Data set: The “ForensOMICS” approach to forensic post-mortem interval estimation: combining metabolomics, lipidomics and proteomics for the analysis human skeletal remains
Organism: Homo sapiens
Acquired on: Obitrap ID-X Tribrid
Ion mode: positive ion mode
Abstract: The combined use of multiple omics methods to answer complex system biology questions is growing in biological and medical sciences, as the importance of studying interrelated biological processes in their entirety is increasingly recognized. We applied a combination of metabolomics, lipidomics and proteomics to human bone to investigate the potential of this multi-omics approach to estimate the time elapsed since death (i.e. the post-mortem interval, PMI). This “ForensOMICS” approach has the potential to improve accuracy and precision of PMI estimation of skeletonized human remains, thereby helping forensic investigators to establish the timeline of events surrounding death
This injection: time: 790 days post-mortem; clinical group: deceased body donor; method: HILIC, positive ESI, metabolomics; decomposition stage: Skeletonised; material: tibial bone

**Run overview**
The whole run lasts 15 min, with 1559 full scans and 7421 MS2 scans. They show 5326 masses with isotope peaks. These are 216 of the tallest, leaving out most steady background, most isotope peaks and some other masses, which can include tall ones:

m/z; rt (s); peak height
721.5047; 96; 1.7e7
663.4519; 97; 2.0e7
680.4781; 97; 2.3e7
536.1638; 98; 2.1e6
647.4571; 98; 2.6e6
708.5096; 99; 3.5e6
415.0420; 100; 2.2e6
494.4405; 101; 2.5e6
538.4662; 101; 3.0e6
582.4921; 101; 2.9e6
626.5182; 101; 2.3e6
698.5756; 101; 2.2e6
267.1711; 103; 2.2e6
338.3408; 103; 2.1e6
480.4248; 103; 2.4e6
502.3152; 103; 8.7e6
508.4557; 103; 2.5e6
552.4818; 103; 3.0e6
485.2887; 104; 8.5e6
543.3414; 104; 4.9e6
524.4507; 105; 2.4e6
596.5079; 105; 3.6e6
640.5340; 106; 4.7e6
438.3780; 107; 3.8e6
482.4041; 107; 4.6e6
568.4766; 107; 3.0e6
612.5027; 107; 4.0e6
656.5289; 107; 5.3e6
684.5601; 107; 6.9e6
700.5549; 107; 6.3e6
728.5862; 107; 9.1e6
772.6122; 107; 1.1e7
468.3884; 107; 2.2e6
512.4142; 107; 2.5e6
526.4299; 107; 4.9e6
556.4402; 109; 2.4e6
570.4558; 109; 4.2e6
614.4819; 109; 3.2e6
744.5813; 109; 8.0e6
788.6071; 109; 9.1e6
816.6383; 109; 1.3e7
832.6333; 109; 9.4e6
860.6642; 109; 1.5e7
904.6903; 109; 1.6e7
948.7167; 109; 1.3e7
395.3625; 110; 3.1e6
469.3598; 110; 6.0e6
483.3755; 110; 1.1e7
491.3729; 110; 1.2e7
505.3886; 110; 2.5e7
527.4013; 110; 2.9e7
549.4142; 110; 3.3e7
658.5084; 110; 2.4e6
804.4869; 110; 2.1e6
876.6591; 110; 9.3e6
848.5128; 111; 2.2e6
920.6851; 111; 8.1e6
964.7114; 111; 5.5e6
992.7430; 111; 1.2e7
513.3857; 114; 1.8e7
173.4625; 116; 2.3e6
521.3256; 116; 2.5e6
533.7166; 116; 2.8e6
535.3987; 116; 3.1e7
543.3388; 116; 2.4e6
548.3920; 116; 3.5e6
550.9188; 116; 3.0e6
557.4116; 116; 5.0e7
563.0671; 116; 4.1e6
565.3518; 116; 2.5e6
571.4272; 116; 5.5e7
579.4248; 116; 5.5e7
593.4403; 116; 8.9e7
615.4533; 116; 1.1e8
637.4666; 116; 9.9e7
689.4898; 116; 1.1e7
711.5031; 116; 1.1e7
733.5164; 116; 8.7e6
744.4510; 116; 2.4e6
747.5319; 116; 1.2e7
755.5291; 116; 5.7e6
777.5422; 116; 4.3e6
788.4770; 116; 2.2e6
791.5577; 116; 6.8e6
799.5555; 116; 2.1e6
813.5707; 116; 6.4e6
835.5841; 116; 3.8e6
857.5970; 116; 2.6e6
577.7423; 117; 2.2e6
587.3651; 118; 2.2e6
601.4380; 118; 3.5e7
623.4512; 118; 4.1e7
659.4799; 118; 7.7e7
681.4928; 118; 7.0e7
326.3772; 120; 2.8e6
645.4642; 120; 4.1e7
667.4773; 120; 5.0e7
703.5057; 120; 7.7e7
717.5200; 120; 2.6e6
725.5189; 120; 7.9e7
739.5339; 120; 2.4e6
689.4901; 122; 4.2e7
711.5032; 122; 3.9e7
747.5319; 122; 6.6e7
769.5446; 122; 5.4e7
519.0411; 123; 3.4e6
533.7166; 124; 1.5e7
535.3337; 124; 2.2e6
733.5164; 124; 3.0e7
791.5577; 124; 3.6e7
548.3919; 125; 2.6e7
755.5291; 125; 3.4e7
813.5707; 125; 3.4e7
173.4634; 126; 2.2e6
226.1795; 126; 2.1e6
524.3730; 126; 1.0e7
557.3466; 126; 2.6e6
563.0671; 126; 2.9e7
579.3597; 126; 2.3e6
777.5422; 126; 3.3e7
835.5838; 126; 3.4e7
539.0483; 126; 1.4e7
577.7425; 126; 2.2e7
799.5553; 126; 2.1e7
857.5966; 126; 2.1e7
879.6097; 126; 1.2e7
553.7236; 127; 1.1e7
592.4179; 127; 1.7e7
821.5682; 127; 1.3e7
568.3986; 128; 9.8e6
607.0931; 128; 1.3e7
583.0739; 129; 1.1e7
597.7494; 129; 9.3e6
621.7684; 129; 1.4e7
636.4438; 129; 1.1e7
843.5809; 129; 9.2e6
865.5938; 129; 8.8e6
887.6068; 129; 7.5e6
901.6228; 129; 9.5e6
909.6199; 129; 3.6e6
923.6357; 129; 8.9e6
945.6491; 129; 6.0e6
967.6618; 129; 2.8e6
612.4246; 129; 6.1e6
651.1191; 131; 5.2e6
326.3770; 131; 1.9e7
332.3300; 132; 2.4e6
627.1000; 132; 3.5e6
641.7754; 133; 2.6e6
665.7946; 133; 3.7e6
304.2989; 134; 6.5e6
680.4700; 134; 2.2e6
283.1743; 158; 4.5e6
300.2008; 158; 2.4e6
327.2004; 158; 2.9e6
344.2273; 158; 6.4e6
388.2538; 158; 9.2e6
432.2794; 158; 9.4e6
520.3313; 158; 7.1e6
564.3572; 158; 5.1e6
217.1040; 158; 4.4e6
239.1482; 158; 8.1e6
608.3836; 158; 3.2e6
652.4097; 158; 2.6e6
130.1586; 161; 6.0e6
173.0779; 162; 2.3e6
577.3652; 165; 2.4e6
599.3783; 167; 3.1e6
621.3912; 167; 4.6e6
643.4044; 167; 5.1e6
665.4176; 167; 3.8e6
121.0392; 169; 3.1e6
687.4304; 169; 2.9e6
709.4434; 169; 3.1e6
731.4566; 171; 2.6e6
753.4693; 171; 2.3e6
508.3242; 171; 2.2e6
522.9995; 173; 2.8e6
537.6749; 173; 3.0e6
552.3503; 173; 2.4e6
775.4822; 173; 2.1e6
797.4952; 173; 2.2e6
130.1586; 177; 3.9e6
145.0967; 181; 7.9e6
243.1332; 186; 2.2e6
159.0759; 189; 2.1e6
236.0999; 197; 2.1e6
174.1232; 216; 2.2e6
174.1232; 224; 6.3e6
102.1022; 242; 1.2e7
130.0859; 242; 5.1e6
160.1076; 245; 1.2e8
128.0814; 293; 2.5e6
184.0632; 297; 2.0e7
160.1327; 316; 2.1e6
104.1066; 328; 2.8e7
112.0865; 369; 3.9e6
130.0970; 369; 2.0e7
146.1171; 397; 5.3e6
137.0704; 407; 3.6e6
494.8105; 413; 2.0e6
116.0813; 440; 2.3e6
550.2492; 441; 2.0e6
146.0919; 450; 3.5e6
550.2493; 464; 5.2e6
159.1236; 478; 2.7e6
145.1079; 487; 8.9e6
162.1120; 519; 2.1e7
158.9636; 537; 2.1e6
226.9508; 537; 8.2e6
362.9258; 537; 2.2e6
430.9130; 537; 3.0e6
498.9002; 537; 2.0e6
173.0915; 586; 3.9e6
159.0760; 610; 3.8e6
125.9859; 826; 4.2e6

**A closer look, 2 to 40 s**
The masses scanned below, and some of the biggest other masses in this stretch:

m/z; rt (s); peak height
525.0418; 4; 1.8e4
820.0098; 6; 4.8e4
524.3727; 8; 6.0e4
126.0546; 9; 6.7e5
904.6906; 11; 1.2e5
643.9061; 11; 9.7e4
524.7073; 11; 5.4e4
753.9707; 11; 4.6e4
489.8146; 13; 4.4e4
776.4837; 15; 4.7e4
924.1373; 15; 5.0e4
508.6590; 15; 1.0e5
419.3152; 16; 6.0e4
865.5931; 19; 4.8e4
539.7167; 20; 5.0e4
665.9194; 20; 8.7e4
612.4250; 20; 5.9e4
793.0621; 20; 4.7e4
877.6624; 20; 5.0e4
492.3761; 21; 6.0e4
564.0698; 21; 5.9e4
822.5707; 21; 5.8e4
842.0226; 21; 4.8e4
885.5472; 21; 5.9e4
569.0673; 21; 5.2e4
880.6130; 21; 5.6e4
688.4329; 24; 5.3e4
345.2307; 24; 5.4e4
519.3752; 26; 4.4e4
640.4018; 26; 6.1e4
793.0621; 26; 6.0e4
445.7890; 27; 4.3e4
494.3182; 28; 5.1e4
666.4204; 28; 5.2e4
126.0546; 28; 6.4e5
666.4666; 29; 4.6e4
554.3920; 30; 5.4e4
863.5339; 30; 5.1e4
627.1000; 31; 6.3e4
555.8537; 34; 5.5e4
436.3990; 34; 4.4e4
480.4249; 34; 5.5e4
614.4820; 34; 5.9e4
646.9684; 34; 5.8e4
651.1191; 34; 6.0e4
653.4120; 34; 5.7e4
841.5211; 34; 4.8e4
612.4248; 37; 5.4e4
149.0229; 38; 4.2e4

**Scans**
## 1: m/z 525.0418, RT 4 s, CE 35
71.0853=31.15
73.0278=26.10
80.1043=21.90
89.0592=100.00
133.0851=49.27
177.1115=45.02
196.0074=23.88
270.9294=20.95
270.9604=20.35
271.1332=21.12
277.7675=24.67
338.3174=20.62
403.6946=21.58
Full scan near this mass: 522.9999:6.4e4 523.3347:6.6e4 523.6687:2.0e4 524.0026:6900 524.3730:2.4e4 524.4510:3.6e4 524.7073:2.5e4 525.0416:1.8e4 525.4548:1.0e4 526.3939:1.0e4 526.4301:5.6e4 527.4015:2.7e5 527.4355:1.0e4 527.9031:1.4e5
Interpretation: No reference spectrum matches. Formula: undetermined. The spectrum may be mixed.

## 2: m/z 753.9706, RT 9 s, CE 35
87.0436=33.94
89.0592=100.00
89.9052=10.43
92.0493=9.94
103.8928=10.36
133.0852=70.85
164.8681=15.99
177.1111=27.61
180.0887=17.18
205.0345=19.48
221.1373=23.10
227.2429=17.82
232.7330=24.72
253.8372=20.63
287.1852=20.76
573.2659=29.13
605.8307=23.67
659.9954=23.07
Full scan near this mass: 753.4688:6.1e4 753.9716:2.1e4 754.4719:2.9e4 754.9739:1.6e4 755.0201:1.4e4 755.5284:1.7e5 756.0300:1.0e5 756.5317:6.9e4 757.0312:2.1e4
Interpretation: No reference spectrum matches. Formula: undetermined. The spectrum may be mixed.

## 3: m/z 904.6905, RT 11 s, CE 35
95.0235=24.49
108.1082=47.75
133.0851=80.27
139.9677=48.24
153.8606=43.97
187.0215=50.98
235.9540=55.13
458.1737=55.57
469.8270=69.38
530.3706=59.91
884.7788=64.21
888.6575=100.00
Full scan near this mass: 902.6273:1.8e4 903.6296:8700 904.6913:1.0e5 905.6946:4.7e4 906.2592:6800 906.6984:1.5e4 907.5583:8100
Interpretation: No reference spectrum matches. Formula: undetermined.

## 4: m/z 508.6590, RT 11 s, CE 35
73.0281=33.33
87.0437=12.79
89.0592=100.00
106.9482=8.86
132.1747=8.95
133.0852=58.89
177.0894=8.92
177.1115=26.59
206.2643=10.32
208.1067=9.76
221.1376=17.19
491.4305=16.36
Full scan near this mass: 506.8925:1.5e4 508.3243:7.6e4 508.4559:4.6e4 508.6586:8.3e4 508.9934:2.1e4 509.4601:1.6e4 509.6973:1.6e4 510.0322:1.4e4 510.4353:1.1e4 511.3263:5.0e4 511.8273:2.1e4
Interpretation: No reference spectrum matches. Formula: undetermined. The spectrum may be mixed.

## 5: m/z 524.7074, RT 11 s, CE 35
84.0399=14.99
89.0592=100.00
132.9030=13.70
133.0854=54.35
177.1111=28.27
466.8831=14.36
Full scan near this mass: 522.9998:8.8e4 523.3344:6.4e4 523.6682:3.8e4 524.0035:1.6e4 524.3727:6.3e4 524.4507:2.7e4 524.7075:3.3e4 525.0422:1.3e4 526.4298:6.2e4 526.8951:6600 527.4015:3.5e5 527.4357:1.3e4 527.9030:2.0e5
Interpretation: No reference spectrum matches. Formula: undetermined. The spectrum may be mixed.

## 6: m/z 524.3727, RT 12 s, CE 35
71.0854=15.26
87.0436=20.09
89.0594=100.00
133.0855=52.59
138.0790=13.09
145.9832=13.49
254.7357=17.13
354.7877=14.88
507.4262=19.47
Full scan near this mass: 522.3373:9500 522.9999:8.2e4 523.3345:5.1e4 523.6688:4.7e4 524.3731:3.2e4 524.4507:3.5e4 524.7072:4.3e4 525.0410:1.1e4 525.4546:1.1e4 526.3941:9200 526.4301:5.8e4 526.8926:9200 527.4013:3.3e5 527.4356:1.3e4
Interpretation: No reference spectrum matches. Formula: undetermined. The spectrum may be mixed.

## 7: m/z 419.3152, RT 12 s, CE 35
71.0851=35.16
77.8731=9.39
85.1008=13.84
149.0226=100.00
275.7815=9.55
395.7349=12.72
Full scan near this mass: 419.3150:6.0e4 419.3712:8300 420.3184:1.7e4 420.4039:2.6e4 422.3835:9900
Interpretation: Ion C26H43O4+, likely [M+H]+ of C26H42O4; structure open. Estimated probability 0.95. Likely class: Benzene and substituted derivatives.
Annotated peaks:
  149.0226 = C8H5O3+
  85.1008 = C6H13+
  71.0851 = C5H11+

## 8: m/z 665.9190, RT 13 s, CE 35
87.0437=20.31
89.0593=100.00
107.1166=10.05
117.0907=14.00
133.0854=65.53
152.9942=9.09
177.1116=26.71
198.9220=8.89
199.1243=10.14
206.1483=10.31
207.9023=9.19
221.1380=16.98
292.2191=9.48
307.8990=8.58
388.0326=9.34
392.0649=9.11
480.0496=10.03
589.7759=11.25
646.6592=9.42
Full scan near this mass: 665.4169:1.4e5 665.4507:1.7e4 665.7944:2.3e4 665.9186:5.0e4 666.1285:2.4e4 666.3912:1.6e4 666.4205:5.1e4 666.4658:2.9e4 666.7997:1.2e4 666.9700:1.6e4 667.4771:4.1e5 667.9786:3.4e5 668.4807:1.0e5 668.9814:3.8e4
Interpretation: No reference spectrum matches. Formula: undetermined. The spectrum may be mixed.

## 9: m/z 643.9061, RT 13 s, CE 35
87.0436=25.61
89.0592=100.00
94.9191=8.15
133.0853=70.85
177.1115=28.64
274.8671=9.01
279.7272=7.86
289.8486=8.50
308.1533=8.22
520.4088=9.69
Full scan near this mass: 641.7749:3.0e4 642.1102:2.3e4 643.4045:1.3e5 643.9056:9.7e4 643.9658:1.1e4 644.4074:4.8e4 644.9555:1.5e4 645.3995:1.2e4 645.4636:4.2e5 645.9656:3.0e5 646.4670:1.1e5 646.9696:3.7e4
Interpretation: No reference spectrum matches. Formula: undetermined. The spectrum may be mixed.

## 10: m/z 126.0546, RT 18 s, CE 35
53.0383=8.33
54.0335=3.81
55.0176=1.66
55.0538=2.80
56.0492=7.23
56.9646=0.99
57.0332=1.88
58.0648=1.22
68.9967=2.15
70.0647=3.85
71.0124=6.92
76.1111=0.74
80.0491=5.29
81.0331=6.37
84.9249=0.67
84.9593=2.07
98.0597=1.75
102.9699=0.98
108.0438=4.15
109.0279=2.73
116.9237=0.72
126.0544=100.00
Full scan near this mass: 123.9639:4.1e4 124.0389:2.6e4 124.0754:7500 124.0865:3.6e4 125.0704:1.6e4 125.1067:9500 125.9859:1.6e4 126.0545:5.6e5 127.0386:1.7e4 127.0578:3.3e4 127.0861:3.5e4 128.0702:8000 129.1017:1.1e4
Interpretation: Composition C6H8NO2+; not identified further. Estimated probability 1.00.
Annotated peaks:
  126.0544 = precursor
  109.0279 = C6H5O2+ loss of NH3
  108.0438 = C6H6NO+ loss of H2O
  98.0597 = C5H8NO+ loss of CO
  81.0331 = C5H5O+ loss of CH3NO
  80.0491 = C5H6N+ loss of CH2O2
  71.0124 = C3H3O2+ loss of C3H5N
  70.0647 = C4H8N+ loss of C2O2
  68.9967 = C3HO2+ loss of C3H7N
  57.0332 = C3H5O+ loss of C3H3NO
  56.0492 = C3H6N+ loss of C3H2O2
  55.0538 = C4H7+ loss of C2HNO2
  55.0176 = C3H3O+ loss of C3H5NO
  54.0335 = C3H4N+ loss of C3H4O2
  53.0383 = C4H5+ loss of C2H3NO2

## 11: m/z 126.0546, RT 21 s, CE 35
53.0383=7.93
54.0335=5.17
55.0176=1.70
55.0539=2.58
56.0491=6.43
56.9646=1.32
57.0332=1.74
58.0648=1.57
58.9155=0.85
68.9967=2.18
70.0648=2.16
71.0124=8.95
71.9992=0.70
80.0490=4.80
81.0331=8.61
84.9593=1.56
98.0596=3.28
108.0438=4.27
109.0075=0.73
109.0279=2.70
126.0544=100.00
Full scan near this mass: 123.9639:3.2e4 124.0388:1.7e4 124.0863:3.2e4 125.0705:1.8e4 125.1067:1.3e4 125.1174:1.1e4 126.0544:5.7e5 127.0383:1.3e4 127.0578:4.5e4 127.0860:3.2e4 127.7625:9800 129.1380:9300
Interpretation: Composition C6H8NO2+; not identified further. Estimated probability 1.00.
Annotated peaks:
  126.0544 = precursor
  109.0279 = C6H5O2+ loss of NH3
  108.0438 = C6H6NO+ loss of H2O
  98.0596 = C5H8NO+ loss of CO
  81.0331 = C5H5O+ loss of CH3NO
  80.0490 = C5H6N+ loss of CH2O2
  71.0124 = C3H3O2+ loss of C3H5N
  70.0648 = C4H8N+ loss of C2O2
  68.9967 = C3HO2+ loss of C3H7N
  57.0332 = C3H5O+ loss of C3H3NO
  56.0491 = C3H6N+ loss of C3H2O2
  55.0539 = C4H7+ loss of C2HNO2
  55.0176 = C3H3O+ loss of C3H5NO
  54.0335 = C3H4N+ loss of C3H4O2
  53.0383 = C4H5+ loss of C2H3NO2

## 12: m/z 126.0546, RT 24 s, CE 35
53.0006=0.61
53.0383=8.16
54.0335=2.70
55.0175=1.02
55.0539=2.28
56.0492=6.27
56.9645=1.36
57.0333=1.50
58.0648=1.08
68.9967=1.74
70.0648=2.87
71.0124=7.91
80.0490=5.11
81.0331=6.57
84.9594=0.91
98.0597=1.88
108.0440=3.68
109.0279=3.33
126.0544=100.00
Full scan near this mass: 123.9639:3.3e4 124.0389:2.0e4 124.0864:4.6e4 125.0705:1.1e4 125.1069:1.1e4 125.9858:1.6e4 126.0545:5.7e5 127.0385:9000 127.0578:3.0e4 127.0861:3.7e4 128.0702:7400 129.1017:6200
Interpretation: Composition C6H8NO2+; not identified further. Estimated probability 1.00.
Annotated peaks:
  126.0544 = precursor
  109.0279 = C6H5O2+ loss of NH3
  108.0440 = C6H6NO+ loss of H2O
  98.0597 = C5H8NO+ loss of CO
  81.0331 = C5H5O+ loss of CH3NO
  80.0490 = C5H6N+ loss of CH2O2
  71.0124 = C3H3O2+ loss of C3H5N
  70.0648 = C4H8N+ loss of C2O2
  68.9967 = C3HO2+ loss of C3H7N
  57.0333 = C3H5O+ loss of C3H3NO
  56.0492 = C3H6N+ loss of C3H2O2
  55.0539 = C4H7+ loss of C2HNO2
  55.0175 = C3H3O+ loss of C3H5NO
  54.0335 = C3H4N+ loss of C3H4O2
  53.0383 = C4H5+ loss of C2H3NO2

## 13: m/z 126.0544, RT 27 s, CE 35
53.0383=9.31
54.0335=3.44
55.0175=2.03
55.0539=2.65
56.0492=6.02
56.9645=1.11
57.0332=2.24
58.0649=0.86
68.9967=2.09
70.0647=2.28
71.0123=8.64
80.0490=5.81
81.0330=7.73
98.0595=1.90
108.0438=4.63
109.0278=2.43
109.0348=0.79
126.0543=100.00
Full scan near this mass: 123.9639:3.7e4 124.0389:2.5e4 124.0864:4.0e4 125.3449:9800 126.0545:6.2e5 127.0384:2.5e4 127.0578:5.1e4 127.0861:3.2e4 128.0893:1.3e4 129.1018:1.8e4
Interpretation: Composition C6H8NO2+; not identified further. Estimated probability 1.00.
Annotated peaks:
  126.0543 = precursor
  109.0278 = C6H5O2+ loss of NH3
  108.0438 = C6H6NO+ loss of H2O
  98.0595 = C5H8NO+ loss of CO
  81.0330 = C5H5O+ loss of CH3NO
  80.0490 = C5H6N+ loss of CH2O2
  71.0123 = C3H3O2+ loss of C3H5N
  70.0647 = C4H8N+ loss of C2O2
  68.9967 = C3HO2+ loss of C3H7N
  57.0332 = C3H5O+ loss of C3H3NO
  56.0492 = C3H6N+ loss of C3H2O2
  55.0539 = C4H7+ loss of C2HNO2
  55.0175 = C3H3O+ loss of C3H5NO
  54.0335 = C3H4N+ loss of C3H4O2
  53.0383 = C4H5+ loss of C2H3NO2

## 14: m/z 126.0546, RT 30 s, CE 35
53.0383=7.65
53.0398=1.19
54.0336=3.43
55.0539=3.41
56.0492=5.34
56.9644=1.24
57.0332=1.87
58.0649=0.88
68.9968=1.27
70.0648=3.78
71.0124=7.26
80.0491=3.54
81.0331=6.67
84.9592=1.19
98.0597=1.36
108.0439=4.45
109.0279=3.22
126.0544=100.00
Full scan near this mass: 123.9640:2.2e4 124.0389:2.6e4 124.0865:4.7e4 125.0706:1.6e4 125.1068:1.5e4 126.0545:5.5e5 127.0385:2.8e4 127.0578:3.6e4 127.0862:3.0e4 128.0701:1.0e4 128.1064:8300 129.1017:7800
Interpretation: Composition C6H8NO2+; not identified further. Estimated probability 1.00.
Annotated peaks:
  126.0544 = precursor
  109.0279 = C6H5O2+ loss of NH3
  108.0439 = C6H6NO+ loss of H2O
  98.0597 = C5H8NO+ loss of CO
  81.0331 = C5H5O+ loss of CH3NO
  80.0491 = C5H6N+ loss of CH2O2
  71.0124 = C3H3O2+ loss of C3H5N
  70.0648 = C4H8N+ loss of C2O2
  68.9968 = C3HO2+ loss of C3H7N
  57.0332 = C3H5O+ loss of C3H3NO
  56.0492 = C3H6N+ loss of C3H2O2
  55.0539 = C4H7+ loss of C2HNO2
  54.0336 = C3H4N+ loss of C3H4O2
  53.0383 = C4H5+ loss of C2H3NO2

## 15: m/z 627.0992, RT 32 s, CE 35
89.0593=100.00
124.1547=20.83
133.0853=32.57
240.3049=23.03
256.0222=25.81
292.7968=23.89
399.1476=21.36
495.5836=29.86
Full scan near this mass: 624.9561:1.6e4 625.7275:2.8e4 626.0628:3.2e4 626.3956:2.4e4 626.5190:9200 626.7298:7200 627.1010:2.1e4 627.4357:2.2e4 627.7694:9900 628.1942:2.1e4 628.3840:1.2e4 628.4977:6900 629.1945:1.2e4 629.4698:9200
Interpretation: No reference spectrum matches. Formula: undetermined. The spectrum may be mixed.

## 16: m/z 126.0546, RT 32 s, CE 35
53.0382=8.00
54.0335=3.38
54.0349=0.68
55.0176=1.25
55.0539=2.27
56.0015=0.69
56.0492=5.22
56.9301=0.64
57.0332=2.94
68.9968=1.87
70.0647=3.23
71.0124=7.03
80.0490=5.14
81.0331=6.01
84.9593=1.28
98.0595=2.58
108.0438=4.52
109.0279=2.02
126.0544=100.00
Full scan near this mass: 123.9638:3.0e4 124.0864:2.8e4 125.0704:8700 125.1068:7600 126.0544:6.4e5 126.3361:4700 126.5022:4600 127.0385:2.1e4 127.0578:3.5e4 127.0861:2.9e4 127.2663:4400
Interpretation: Composition C6H8NO2+; not identified further. Estimated probability 1.00.
Annotated peaks:
  126.0544 = precursor
  109.0279 = C6H5O2+ loss of NH3
  108.0438 = C6H6NO+ loss of H2O
  98.0595 = C5H8NO+ loss of CO
  81.0331 = C5H5O+ loss of CH3NO
  80.0490 = C5H6N+ loss of CH2O2
  71.0124 = C3H3O2+ loss of C3H5N
  70.0647 = C4H8N+ loss of C2O2
  68.9968 = C3HO2+ loss of C3H7N
  57.0332 = C3H5O+ loss of C3H3NO
  56.0492 = C3H6N+ loss of C3H2O2
  55.0539 = C4H7+ loss of C2HNO2
  55.0176 = C3H3O+ loss of C3H5NO
  54.0335 = C3H4N+ loss of C3H4O2
  53.0382 = C4H5+ loss of C2H3NO2

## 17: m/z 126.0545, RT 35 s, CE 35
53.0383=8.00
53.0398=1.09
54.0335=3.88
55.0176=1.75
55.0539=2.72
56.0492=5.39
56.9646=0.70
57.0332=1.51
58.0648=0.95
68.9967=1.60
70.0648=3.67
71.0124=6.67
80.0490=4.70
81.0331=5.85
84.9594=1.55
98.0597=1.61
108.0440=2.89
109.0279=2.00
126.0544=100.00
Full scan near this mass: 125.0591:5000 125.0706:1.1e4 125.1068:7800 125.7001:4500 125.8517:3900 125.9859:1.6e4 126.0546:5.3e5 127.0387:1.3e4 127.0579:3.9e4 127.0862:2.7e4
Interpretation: Composition C6H8NO2+; not identified further. Estimated probability 1.00.
Annotated peaks:
  126.0544 = precursor
  109.0279 = C6H5O2+ loss of NH3
  108.0440 = C6H6NO+ loss of H2O
  98.0597 = C5H8NO+ loss of CO
  81.0331 = C5H5O+ loss of CH3NO
  80.0490 = C5H6N+ loss of CH2O2
  71.0124 = C3H3O2+ loss of C3H5N
  70.0648 = C4H8N+ loss of C2O2
  68.9967 = C3HO2+ loss of C3H7N
  57.0332 = C3H5O+ loss of C3H3NO
  56.0492 = C3H6N+ loss of C3H2O2
  55.0539 = C4H7+ loss of C2HNO2
  55.0176 = C3H3O+ loss of C3H5NO
  54.0335 = C3H4N+ loss of C3H4O2
  53.0383 = C4H5+ loss of C2H3NO2

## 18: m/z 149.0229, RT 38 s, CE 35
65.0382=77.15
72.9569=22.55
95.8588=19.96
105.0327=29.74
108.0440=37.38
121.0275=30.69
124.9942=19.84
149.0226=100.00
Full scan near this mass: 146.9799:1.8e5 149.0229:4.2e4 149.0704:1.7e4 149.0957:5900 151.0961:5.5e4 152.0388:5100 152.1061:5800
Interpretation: Composition C8H5O3+; not identified further. Estimated probability 1.00.
Annotated peaks:
  149.0226 = precursor
  121.0275 = C7H5O2+ loss of CO
  105.0327 = C7H5O+ loss of CO2
  65.0382 = C5H5+ loss of C3O3

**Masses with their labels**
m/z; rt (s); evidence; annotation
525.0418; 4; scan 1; unlabelled
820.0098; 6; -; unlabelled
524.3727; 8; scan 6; unlabelled
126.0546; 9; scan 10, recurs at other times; C6H8NO2+ (perhaps background, or a peak's tail)
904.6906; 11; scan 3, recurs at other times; unlabelled (perhaps background, or a peak's tail)
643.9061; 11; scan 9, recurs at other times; unlabelled (perhaps background, or a peak's tail)
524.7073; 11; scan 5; unlabelled
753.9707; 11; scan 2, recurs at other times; unlabelled (perhaps background, or a peak's tail)
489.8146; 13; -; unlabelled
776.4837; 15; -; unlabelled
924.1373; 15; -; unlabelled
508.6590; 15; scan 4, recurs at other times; unlabelled (perhaps background, or a peak's tail)
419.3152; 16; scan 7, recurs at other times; probably C26H42O4 [M+H]+ (perhaps background, or a peak's tail)
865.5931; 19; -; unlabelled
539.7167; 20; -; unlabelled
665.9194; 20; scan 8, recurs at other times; unlabelled (perhaps background, or a peak's tail)
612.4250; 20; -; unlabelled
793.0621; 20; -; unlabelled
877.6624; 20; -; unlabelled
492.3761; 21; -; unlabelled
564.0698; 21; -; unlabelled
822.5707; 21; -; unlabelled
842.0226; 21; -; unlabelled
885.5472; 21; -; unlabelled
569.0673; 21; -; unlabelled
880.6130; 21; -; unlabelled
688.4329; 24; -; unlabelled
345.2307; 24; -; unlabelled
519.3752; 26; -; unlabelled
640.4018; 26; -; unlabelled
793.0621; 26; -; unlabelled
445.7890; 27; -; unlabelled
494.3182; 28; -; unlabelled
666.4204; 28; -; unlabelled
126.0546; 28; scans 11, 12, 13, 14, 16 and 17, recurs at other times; C6H8NO2+ (perhaps background, or a peak's tail)
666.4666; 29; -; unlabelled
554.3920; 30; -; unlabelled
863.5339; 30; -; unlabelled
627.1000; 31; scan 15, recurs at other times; unlabelled (perhaps background, or a peak's tail)
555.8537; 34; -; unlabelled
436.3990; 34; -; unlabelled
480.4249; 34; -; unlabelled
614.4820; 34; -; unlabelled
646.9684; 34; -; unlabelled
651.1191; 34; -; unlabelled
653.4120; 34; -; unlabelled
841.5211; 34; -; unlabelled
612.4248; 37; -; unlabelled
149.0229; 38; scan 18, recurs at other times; C8H5O3+ (perhaps background, or a peak's tail)